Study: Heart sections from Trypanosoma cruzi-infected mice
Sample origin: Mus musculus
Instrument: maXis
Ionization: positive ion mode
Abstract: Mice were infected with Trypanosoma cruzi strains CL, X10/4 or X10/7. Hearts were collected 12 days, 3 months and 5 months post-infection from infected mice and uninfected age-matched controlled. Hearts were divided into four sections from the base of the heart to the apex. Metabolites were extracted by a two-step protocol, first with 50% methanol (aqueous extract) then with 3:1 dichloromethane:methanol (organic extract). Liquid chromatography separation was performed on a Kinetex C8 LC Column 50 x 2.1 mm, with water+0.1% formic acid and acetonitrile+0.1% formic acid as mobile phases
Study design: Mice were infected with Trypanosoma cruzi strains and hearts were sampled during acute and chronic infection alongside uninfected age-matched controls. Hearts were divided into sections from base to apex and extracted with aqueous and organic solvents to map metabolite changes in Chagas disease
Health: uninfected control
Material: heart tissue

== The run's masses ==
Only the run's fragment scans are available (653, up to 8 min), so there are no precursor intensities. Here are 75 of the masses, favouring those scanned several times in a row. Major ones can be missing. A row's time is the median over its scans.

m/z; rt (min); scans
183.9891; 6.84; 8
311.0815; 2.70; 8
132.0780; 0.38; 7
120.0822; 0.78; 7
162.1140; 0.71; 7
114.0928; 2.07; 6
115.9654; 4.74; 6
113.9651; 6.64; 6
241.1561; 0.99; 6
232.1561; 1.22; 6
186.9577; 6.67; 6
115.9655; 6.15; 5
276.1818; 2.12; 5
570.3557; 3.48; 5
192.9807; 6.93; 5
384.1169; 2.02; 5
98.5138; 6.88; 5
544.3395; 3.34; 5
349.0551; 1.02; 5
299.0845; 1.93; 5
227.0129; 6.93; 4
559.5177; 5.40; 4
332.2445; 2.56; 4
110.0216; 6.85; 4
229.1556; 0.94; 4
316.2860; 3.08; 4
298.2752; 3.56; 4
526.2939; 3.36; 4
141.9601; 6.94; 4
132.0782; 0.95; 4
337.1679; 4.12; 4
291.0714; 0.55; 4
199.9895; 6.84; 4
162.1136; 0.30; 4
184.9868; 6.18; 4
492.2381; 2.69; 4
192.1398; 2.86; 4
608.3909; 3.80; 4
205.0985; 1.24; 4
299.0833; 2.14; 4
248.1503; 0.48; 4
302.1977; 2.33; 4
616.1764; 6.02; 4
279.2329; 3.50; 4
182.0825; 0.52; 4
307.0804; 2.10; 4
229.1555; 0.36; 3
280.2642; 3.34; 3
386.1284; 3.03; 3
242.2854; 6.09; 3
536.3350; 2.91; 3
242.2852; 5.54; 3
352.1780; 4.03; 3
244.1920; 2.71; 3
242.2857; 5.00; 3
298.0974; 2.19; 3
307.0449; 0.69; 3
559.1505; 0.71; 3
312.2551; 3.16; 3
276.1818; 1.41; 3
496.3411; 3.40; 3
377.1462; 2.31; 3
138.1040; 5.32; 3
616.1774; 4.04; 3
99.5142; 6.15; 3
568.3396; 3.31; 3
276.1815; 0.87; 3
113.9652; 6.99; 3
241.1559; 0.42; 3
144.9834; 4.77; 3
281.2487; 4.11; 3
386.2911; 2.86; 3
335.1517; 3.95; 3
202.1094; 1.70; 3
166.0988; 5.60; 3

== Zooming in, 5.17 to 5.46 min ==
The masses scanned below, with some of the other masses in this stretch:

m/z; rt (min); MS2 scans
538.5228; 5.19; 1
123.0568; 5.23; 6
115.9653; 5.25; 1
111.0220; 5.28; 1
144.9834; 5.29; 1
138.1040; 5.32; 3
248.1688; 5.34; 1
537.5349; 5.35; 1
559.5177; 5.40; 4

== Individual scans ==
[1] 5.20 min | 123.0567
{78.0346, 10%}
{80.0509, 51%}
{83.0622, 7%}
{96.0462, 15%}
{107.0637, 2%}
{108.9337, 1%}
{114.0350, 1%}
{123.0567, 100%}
Likely Nicotinamide, NC(=O)c1cccnc1 (C6H6N2O, [M+H]+). A better scan would help confirm this.
Peak assignments:
  78.0346: C5H4N+ (CH3NO lost)
  80.0509: C5H6N+ (HNCO lost)
  96.0462: C5H6NO+ (HCN lost)
  123.0567: C6H7N2O+ (precursor)
Chance of each structure for C6H6N2O [M+H]+:
  Nicotinamide, NC(=O)c1cccnc1 83%
  none of these 17%

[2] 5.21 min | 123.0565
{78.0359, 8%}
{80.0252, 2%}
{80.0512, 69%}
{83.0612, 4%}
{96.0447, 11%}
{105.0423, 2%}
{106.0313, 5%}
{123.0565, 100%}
Likely Nicotinamide, NC(=O)c1cccnc1 (C6H6N2O, [M+H]+).
Peak assignments:
  78.0359: C5H4N+ (CH3NO lost)
  80.0512: C5H6N+ (HNCO lost)
  96.0447: C5H6NO+ (HCN lost)
  106.0313: C6H4NO+ (NH3 lost)
  123.0565: C6H7N2O+ (precursor)
Chance of each structure for C6H6N2O [M+H]+:
  Nicotinamide, NC(=O)c1cccnc1 89%
  none of these 11%

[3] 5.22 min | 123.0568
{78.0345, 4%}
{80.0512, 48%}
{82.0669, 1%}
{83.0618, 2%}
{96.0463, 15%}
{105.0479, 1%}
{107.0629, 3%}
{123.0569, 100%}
Likely Nicotinamide, NC(=O)c1cccnc1 (C6H6N2O, [M+H]+). A better scan would help confirm this.
Peak assignments:
  78.0345: C5H4N+ (CH3NO lost)
  80.0512: C5H6N+ (HNCO lost)
  96.0463: C5H6NO+ (HCN lost)
  123.0569: C6H7N2O+ (precursor)
Chance of each structure for C6H6N2O [M+H]+:
  Nicotinamide, NC(=O)c1cccnc1 74%
  none of these 26%

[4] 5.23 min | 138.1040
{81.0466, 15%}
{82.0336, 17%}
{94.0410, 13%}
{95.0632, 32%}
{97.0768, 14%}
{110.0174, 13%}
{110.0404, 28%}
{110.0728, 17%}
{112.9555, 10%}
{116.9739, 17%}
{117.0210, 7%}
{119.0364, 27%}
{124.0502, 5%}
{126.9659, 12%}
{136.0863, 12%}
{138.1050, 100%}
Precursor loses C2H4 to 110.0728. Fragments with one fitting formula: 81.0466 C4H5N2+. No confident formula. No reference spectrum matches.

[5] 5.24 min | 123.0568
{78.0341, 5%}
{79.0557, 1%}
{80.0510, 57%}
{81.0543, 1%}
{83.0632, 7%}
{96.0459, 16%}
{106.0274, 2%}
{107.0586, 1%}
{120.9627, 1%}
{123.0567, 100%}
Precursor loses HCN to 96.0459, HNCO to 80.0510. Fragments with one fitting formula: 80.0510 C5H6N+. No confident formula. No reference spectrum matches.

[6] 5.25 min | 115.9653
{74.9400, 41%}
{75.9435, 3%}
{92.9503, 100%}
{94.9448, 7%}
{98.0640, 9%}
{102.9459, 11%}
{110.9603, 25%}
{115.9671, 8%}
Reads as inorganic or metal-containing ion.

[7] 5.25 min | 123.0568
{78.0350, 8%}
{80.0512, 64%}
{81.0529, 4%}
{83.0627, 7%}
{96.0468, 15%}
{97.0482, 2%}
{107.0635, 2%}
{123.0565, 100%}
Precursor loses HCN to 96.0468, HNCO to 80.0512, CH3NO to 78.0350. Fragments with one fitting formula: 96.0468 C5H6NO+, 83.0627 C4H7N2+, 80.0512 C5H6N+, 78.0350 C5H4N+. No confident formula. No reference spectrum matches.

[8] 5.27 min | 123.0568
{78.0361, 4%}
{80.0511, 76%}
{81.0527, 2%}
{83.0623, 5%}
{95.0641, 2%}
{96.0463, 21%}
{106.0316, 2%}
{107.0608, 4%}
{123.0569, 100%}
Precursor loses HCN to 96.0463, HNCO to 80.0511. Fragments with one fitting formula: 83.0623 C4H7N2+, 80.0511 C5H6N+. No confident formula. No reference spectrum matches.

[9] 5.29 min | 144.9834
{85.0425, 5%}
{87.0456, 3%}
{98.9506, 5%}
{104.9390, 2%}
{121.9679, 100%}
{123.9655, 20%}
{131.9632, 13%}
Reads as inorganic or metal-containing ion.

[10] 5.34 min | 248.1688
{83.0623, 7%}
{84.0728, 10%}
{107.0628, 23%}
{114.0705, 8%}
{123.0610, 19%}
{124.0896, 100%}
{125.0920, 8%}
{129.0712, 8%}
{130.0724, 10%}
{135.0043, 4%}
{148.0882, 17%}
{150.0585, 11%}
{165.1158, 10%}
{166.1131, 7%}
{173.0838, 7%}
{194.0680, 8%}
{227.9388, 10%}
No confident formula. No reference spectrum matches.

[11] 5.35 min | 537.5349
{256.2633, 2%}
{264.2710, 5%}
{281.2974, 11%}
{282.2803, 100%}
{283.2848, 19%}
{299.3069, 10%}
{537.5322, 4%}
[M+H]+ of C34H68N2O2; a weak lead is N-[2-(hexadecanoylamino)ethyl]hexadecanamide, CCCCCCCCCCCCCCCC(=O)NCCNC(=O)CCCCCCCCCCCCCCC or something close to it.
Peak assignments:
  264.2710: C18H34N+
  281.2974: C18H37N2+
  282.2803: C18H36NO+
  299.3069: C18H39N2O+

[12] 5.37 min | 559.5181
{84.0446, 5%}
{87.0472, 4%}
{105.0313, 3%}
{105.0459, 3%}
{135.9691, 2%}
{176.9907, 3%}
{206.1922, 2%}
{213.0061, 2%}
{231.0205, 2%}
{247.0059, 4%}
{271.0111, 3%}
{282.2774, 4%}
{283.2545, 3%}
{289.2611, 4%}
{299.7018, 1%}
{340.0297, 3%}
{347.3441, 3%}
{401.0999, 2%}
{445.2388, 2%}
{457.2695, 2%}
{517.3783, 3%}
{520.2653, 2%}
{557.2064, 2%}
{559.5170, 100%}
Elutes with scan 11, and the two masses fit one molecule, C34H68N2O2, as [M+H]+ there and [M+Na]+ here. That would make the ion C34H68N2NaO2+.

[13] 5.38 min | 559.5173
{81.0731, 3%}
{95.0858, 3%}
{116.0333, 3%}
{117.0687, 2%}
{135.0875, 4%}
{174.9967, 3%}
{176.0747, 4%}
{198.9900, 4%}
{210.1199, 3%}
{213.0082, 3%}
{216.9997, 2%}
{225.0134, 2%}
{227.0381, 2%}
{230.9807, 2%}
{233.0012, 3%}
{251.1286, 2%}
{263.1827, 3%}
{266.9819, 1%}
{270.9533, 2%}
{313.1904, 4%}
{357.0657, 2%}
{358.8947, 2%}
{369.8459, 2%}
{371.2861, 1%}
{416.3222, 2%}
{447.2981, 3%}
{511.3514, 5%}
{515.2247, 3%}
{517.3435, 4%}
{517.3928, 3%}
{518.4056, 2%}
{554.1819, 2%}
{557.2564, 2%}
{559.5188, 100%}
Appears at about the same time as scan 11, and the two masses fit one molecule, C34H68N2O2, as [M+H]+ there and [M+Na]+ here. The ion is then C34H68N2NaO2+.

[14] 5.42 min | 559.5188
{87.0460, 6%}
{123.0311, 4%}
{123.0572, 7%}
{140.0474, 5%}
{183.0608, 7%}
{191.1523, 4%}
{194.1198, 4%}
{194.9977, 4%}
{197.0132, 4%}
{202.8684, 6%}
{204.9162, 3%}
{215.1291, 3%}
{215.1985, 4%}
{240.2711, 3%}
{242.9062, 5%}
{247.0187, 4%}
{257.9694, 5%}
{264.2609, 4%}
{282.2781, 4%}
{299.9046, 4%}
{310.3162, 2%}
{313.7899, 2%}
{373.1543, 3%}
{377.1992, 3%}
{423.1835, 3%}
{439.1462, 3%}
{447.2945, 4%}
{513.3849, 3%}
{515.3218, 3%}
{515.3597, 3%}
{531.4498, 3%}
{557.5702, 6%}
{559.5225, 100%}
Appears at about the same time as scan 11, and together they fit one molecule, C34H68N2O2, as [M+H]+ there and [M+Na]+ here. That would make the ion C34H68N2NaO2+.

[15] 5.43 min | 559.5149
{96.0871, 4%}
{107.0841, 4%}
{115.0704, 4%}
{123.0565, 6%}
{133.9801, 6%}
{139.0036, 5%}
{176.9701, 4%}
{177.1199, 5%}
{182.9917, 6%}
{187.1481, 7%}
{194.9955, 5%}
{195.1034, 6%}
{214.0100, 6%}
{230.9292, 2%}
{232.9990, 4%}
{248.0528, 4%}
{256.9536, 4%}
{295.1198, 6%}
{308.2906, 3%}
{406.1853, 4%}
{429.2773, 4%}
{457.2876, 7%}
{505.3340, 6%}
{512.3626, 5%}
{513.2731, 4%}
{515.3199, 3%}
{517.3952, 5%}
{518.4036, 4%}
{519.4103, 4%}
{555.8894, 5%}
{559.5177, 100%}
Elutes with scan 11, and the two masses fit one molecule, C34H68N2O2, as [M+H]+ there and [M+Na]+ here. The ion is then C34H68N2NaO2+.

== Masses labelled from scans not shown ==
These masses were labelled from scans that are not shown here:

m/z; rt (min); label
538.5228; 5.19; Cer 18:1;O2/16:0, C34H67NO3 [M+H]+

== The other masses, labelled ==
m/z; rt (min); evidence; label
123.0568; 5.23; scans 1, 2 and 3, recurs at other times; likely Nicotinamide, C6H6N2O [M+H]+ (perhaps background, or a peak's tail)
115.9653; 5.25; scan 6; probably an inorganic or metal-containing ion
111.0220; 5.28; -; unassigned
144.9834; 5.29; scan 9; probably an inorganic or metal-containing ion
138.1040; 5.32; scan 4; unassigned
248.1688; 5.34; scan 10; unassigned
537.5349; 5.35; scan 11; tentatively N-[2-(hexadecanoylamino)ethyl]hexadecanamide or an isomer, C34H68N2O2 [M+H]+, usually a lab contaminant
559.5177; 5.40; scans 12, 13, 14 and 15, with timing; probably [M+Na]+ of the molecule that gives 537.5349 (tentatively N-[2-(hexadecanoylamino)ethyl]hexadecanamide or an isomer), usually a lab contaminant

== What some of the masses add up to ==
- At 5.35 min, 2 masses probably come from one molecule, tentatively N-[2-(hexadecanoylamino)ethyl]hexadecanamide or an isomer (C34H68N2O2), usually a lab contaminant: 537.5349 [M+H]+ and 559.5177 [M+Na]+.